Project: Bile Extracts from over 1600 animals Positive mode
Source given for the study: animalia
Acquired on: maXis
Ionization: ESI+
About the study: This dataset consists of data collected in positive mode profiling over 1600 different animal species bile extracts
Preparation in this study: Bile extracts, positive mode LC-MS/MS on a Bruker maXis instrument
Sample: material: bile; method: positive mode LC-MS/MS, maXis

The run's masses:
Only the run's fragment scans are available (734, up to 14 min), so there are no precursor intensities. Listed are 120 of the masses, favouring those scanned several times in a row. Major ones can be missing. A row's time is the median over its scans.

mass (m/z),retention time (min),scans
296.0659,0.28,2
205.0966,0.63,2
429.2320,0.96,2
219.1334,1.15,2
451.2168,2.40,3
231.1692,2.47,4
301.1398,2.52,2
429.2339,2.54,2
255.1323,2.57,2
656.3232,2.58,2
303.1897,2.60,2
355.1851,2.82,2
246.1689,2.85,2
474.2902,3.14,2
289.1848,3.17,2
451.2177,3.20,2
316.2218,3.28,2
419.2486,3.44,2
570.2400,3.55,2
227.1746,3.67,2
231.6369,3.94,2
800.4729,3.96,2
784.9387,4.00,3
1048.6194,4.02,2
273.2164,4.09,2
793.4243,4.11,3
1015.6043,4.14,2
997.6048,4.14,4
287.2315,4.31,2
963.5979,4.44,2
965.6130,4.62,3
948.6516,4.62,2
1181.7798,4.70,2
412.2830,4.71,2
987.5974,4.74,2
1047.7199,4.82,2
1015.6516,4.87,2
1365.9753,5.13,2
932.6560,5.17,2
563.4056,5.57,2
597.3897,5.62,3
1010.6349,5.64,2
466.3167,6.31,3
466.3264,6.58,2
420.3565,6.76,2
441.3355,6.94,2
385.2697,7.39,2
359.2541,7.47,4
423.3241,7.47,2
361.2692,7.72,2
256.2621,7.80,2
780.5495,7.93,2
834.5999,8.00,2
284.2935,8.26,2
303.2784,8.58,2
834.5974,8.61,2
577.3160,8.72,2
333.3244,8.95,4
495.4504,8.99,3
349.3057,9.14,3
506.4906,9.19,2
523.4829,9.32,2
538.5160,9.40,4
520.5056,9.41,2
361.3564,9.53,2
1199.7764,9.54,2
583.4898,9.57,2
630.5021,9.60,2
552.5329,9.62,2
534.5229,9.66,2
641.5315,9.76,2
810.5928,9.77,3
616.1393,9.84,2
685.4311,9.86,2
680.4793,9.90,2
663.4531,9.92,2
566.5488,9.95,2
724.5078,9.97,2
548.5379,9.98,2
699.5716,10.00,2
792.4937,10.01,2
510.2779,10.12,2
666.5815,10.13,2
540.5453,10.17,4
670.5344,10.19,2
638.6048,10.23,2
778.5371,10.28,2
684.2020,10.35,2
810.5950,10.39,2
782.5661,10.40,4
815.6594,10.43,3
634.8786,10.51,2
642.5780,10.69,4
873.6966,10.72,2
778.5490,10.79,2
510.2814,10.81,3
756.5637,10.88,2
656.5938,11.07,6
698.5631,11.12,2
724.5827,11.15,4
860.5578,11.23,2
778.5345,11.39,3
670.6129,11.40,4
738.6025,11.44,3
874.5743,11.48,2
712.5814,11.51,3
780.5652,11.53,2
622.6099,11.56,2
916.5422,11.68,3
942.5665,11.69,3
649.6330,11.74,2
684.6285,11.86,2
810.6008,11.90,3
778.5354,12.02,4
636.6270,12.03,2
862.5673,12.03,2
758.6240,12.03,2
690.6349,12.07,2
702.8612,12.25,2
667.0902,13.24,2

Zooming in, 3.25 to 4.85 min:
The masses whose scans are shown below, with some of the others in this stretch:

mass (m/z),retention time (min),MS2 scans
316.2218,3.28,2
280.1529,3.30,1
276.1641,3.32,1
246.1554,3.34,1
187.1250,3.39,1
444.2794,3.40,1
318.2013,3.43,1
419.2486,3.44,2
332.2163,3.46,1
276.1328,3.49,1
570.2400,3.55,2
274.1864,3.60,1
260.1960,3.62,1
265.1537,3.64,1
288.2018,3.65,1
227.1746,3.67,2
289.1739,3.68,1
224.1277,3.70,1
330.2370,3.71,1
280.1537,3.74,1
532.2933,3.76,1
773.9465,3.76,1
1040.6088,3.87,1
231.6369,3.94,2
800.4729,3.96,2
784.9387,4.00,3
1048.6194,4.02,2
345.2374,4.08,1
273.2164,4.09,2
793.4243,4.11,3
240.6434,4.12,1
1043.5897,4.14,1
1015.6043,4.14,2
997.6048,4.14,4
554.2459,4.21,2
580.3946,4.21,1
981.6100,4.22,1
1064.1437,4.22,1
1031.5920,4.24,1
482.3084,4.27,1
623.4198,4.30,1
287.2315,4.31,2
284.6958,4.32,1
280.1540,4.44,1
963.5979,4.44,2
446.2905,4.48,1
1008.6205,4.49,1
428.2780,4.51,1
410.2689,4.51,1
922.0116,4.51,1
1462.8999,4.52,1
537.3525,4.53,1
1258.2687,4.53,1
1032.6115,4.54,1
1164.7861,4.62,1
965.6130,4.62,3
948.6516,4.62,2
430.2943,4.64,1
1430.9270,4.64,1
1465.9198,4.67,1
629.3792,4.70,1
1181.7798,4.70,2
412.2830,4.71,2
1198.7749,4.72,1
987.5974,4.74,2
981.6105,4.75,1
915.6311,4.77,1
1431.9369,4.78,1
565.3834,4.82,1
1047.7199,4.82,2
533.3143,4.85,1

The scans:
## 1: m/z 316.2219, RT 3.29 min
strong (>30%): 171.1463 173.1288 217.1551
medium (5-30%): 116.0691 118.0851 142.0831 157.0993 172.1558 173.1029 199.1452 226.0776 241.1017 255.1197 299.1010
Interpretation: Small ions: 118.0851 C5H12NO2+, 116.0691 C5H10NO2+. Formula: undetermined. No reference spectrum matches.

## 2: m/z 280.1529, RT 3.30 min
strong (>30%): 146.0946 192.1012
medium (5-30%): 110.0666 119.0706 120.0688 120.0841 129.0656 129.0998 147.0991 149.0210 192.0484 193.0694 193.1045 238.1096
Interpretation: The ion is C15H22NO4+. (p = 0.95) Likely class: Carboxylic acids and derivatives. This scan alone may not settle the call.

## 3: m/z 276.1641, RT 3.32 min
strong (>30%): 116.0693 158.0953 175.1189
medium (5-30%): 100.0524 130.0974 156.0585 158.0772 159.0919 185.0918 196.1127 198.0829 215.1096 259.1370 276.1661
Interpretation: Mass differences fit NH3 to 259.1370. Small ions: 116.0693 C5H10NO2+. Formula: undetermined. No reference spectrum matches.

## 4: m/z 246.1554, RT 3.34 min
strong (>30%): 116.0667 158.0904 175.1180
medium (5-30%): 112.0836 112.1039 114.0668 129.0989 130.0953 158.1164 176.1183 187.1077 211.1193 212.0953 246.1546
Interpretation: Mass differences fit H2O + NH3 to 211.1193. Small ions: 130.0953 C5H12N3O+. Formula: undetermined. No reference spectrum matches.

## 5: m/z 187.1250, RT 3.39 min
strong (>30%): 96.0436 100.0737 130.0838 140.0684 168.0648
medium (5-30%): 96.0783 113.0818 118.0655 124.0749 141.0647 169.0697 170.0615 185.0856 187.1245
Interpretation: Formula: undetermined. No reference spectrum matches.

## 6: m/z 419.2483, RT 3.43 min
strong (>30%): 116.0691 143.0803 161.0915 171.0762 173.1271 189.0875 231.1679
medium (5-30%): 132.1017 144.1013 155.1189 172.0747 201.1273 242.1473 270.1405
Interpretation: Peaks explained: 173.1271 C8H17N2O2+, 171.0762 C7H11N2O3+, 161.0915 C6H13N2O3+, 116.0691 C5H10NO2+. Tentatively CC(C)CC(NC(=O)C(NC(=O)C(NC(=O)C(N)CO)C(C)O)C(C)C)C(=O)O or a related isomer (C18H34N4O7, [M+H]+). (p = 0.51).
Ranked candidates for C18H34N4O7 [M+H]+:
0.11 CC(C)CC(NC(=O)C(NC(=O)C(NC(=O)C(N)CO)C(C)O)C(C)C)C(=O)O
0.04 CCC(C)C(NC(=O)C(NC(=O)C(NC(=O)C(N)CO)C(C)O)C(C)C)C(=O)O (in silico)
0.85 other

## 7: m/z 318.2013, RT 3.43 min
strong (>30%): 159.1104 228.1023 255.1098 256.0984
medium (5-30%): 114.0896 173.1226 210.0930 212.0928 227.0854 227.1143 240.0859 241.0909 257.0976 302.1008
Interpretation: Tentative composition C14H28N3O5+. This scan alone may not settle the call. Some main peaks are unassigned, so the spectrum may be mixed.

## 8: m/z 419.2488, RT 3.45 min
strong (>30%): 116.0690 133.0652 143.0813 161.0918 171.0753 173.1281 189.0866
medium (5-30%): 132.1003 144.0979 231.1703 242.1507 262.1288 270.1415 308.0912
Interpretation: Tentatively CC(C)CC(NC(=O)C(NC(=O)C(NC(=O)C(N)CO)C(C)O)C(C)C)C(=O)O or a related isomer (C18H34N4O7, [M+H]+). This scan alone may not settle the call. (p = 0.50).
Ranked candidates for C18H34N4O7 [M+H]+:
0.18 CC(C)CC(NC(=O)C(NC(=O)C(NC(=O)C(N)CO)C(C)O)C(C)C)C(=O)O
0.03 CCC(C)C(NC(=O)C(NC(=O)C(NC(=O)C(N)CO)C(C)O)C(C)C)C(=O)O (in silico)
0.79 other

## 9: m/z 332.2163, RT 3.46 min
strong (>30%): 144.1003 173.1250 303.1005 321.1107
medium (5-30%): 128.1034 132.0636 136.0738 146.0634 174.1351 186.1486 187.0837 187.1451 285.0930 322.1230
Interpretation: Tentative composition C15H30N3O5+. This scan alone may not settle the call.

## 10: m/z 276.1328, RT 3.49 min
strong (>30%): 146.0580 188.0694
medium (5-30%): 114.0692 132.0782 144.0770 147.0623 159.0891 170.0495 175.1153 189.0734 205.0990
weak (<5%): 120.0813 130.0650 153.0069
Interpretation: Tentatively Alanyl-tryptophan, CC(N)C(=O)NC(Cc1c[nH]c2ccccc12)C(=O)O or a related isomer (C14H17N3O3, [M+H]+). (p = 0.52). Likely class: Carboxylic acids and derivatives.
Ranked candidates for C14H17N3O3 [M+H]+:
0.39 Alanyl-tryptophan, CC(N)C(=O)NC(Cc1c[nH]c2ccccc12)C(=O)O
0.61 other

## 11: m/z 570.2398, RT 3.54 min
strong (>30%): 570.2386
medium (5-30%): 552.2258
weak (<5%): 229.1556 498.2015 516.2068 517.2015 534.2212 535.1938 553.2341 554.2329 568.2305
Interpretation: Mass differences fit H2O to 552.2258, 2 H2O to 534.2212, 3 H2O to 516.2068. Tentative formulas, best first: C29H36N3O9+, score 0.09. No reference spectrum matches.

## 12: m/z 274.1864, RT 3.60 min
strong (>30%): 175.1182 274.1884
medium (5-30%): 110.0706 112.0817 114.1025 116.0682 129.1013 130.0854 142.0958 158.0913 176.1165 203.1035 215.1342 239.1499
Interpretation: Tentatively Valylarginine, CC(C)C(N)C(=O)NC(CCCNC(=N)N)C(=O)O or a related isomer (C11H23N5O3, [M+H]+). (p = 0.56).
Ranked candidates for C11H23N5O3 [M+H]+:
0.23 Valylarginine, CC(C)C(N)C(=O)NC(CCCNC(=N)N)C(=O)O
0.77 other

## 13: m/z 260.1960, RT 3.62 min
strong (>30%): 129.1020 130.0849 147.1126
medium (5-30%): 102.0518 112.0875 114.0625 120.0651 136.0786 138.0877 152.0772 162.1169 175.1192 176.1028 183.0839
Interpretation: Tentative composition C12H26N3O3+. This spectrum alone may not be enough to confirm it. (p = 0.58)

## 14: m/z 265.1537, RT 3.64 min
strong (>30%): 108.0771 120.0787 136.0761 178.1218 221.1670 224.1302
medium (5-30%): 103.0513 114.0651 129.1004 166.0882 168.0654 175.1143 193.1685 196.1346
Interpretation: The ion is C14H21N2O3+. (p = 0.94) Likely class: Carboxylic acids and derivatives. This scan alone may not settle the call.

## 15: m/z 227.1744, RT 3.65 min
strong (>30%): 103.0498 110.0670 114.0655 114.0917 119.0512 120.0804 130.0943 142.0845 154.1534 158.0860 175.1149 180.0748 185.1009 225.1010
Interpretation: Tentative composition C12H23N2O2+. This scan alone may not settle the call. Some main peaks are unassigned, so the spectrum may be mixed.

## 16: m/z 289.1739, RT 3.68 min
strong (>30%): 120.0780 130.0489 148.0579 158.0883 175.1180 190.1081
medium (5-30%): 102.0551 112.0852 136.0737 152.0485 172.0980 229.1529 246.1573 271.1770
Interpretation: Mass differences fit C2H4O2 to 229.1529. Small ions: 102.0551 C4H8NO2+. Formula: undetermined. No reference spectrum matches.

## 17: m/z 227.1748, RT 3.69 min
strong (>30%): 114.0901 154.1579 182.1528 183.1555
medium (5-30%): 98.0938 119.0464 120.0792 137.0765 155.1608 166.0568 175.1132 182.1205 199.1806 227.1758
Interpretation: Mass differences fit CO to 199.1806, CH3NO to 182.1528. Assigned ions: 182.1528 C11H20NO+, 154.1579 C10H20N+, 114.0901 C6H12NO+. Tentative composition C12H23N2O2+. (p = 0.79)

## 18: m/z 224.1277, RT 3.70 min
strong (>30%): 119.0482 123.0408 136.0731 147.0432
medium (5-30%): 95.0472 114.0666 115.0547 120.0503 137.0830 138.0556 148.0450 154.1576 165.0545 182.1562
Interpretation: Mass differences fit C3H9N to 165.0545. Peaks explained: 147.0432 C9H7O2+, 119.0482 C8H7O+. The ion is C12H18NO3+. Some main peaks are unassigned, so the spectrum may be mixed.

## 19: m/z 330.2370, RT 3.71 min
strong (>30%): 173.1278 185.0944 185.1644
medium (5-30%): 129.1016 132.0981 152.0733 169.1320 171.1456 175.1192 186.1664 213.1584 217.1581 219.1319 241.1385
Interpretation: Likely formula C16H31N3O4 ([M+H]+, ion C16H32N3O4+). This scan alone may not settle the call. (p = 0.76).
Ranked candidates for C16H31N3O4 [M+H]+:
0.18 Val-Val-Ile, CCC(C)C(NC(=O)C(NC(=O)C(N)C(C)C)C(C)C)C(=O)O
0.06 Val-Ile-Val, CCC(C)C(NC(=O)C(N)C(C)C)C(=O)NC(C(=O)O)C(C)C
0.04 Val-Val-Leu, CC(C)CC(NC(=O)C(NC(=O)C(N)C(C)C)C(C)C)C(=O)O
0.72 other

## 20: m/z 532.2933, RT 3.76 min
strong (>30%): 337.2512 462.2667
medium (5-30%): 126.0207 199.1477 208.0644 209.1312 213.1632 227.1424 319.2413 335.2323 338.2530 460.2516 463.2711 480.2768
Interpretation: Assigned ions: 227.1424 C16H19O+, 208.0644 C7H14NO4S+. Likely formula C26H45NO8S ([M+H]+, ion C26H46NO8S+). (p = 0.77) Likely class: Steroids and steroid derivatives.

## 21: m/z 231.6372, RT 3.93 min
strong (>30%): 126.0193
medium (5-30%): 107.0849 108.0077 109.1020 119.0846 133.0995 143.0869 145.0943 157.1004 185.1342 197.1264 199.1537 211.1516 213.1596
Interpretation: Formula: undetermined. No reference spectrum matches.

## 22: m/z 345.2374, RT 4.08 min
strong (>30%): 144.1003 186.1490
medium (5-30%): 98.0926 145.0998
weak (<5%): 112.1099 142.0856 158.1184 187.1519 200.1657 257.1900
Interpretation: Tentative formulas, best first: C17H33N2O5+, score 0.31. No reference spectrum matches.

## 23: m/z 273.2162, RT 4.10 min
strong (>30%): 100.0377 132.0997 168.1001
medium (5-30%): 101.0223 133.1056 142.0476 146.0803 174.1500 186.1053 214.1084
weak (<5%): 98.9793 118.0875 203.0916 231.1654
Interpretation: Small ions: 174.1500 C9H20NO2+, 146.0803 C6H12NO3+. Tentative formulas, best first: C14H29N2O3+, score 0.36. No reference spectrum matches.

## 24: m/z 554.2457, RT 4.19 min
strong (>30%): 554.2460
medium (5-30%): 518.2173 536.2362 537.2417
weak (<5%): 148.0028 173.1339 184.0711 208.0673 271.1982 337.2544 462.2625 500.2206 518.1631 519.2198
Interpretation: Mass differences fit H2O to 536.2362. Tentative composition C29H36N3O8+. This scan alone may not settle the call. (p = 0.73)

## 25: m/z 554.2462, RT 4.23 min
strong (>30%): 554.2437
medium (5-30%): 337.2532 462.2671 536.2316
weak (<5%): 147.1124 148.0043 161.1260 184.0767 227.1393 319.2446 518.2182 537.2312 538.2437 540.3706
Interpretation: Mass differences fit H2O to 536.2316. Tentative composition C29H36N3O8+. This scan alone may not settle the call. (p = 0.75)

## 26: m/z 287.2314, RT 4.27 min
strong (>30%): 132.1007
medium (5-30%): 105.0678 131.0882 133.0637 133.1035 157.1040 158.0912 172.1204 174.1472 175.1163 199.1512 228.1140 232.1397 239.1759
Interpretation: Tentative formulas, best first: C15H31N2O3+, score 0.39. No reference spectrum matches.

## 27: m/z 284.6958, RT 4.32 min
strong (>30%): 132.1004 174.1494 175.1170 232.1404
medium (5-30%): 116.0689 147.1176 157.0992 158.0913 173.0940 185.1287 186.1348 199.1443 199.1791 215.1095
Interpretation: Formula: undetermined. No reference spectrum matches.

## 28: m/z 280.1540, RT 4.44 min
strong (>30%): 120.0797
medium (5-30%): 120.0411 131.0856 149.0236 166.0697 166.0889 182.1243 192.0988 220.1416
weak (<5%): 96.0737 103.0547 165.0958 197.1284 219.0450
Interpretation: Peaks explained: 149.0236 C8H5O3+, 131.0856 C10H11+, 120.0797 C8H10N+. The ion is C15H22NO4+. (p = 0.91) Likely class: Carboxylic acids and derivatives.

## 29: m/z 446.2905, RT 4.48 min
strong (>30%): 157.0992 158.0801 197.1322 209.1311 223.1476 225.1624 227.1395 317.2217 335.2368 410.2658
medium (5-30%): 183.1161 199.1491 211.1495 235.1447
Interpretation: The ion is C26H40NO5+. (p = 0.99) Likely class: Steroids and steroid derivatives.

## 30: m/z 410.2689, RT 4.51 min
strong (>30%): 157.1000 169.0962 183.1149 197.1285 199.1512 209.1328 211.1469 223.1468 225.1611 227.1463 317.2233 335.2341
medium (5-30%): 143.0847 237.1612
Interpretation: Mass differences fit C2H5NO2 to 335.2341. Tentative composition C26H36NO3+. May be an in-source fragment. (p = 0.72)

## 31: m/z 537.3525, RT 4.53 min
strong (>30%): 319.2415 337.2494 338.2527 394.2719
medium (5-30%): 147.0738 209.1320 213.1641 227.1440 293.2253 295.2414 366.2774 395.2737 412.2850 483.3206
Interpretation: Fragment formulas: 483.3206 C29H43N2O4+, 394.2719 C26H36NO2+, 337.2494 C19H33N2O3+. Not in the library, but it fragments like a known compound (CC(CCC(=O)NCC(=O)NCC(=O)O)C1CCC2C3C(O)CC4CC(O)CCC4(C)C3CC(O)C12C) offset by +14.0157 = +CH2. Ion C29H49N2O7+, neutral C29H48N2O7. Reads as one more CH2 (methylated form or homolog). The scaffold is a hypothesis.

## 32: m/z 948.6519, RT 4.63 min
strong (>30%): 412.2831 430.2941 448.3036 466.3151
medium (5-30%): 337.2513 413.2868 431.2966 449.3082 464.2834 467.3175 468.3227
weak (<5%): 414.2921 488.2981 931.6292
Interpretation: Tentative composition C52H90N3O12+. This ion alone may not settle the call. (p = 0.71)

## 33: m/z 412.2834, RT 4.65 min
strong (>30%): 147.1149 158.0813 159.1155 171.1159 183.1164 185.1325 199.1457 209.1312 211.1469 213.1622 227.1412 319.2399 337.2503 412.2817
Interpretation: Mass differences fit C2H5NO2 to 337.2503. Fragments: 337.2503 C24H33O+, 209.1312 C16H17+. Likely formula C26H41NO5 ([M+H-2H2O]+, ion C26H38NO3+). (p = 0.88) Likely class: Steroids and steroid derivatives.

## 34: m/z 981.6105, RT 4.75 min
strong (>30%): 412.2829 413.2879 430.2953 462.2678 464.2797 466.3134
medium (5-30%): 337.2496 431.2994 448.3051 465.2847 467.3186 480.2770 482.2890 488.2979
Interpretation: Tentative composition C53H86N2NaO13+. This ion alone may not settle the call. (p = 0.55)

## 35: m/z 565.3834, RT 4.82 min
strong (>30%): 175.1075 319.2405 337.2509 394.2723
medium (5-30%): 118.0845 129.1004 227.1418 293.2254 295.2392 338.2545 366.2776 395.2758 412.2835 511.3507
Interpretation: Fragments: 511.3507 C31H47N2O4+, 337.2509 C19H33N2O3+, 293.2254 C22H29+, 175.1075 C7H15N2O3+. Level 3: related to the [M+H]+ ion of a known compound, CC(CCC(=O)NCC(=O)NCC(=O)O)C1CCC2C3C(O)CC4CC(O)CCC4(C)C3CC(O)C12C, with +C3H6 (+42.0470 Da). Formula C31H52N2O7, [M+H]+.

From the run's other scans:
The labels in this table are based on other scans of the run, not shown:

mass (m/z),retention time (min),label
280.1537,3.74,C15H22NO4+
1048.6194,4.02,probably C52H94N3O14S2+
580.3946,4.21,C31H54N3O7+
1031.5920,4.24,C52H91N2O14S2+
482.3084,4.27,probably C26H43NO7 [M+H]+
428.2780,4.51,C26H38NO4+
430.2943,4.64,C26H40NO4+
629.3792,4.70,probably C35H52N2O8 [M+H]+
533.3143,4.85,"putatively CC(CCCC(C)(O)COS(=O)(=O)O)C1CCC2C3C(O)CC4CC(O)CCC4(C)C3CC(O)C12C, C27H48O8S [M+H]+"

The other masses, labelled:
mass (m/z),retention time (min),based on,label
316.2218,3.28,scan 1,unknown
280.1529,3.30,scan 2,probably C15H22NO4+
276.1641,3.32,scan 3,unknown
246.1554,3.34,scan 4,unknown
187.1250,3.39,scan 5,unknown
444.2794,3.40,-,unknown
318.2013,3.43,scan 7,tentatively C14H28N3O5+ (the spectrum may be mixed)
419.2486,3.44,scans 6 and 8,"tentatively CC(C)CC(NC(=O)C(NC(=O)C(NC(=O)C(N)CO)C(C)O)C(C)C)C(=O)O or an isomer, C18H34N4O7 [M+H]+"
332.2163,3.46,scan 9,tentatively C15H30N3O5+
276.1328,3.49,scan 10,"tentatively Alanyl-tryptophan or an isomer, C14H17N3O3 [M+H]+"
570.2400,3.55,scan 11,unknown
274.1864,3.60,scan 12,"tentatively Valylarginine or an isomer, C11H23N5O3 [M+H]+"
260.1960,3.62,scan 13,tentatively C12H26N3O3+
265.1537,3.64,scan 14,probably C14H21N2O3+
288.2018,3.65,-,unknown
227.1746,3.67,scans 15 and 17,tentatively C12H23N2O2+ (the spectrum may be mixed)
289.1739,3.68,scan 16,unknown
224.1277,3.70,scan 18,probably C12H18NO3+ (the spectrum may be mixed)
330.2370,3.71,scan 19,probably C16H31N3O4 [M+H]+
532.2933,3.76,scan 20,probably C26H45NO8S [M+H]+
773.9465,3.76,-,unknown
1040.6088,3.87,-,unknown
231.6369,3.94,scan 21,unknown
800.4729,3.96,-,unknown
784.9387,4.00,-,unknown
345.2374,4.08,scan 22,unknown
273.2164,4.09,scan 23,unknown
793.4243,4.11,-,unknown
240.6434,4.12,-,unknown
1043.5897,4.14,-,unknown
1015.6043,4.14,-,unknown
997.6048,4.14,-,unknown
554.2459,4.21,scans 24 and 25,tentatively C29H36N3O8+
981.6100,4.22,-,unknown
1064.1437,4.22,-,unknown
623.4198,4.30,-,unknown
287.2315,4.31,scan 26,unknown
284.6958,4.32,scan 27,unknown
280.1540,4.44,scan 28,C15H22NO4+
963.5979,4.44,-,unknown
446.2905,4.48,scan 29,C26H40NO5+
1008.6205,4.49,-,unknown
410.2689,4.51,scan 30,tentatively C26H36NO3+
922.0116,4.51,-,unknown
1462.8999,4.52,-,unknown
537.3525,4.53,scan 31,C29H49N2O7+
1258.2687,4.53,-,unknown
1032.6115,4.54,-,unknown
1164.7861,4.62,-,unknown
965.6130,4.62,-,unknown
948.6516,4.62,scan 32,tentatively C52H90N3O12+
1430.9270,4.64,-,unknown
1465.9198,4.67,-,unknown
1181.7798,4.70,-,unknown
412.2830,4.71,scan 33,probably C26H41NO5 [M+H-2H2O]+
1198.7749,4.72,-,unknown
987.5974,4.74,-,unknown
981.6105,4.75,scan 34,tentatively C53H86N2NaO13+
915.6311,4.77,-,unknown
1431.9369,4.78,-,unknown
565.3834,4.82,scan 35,probably C31H52N2O7 [M+H]+
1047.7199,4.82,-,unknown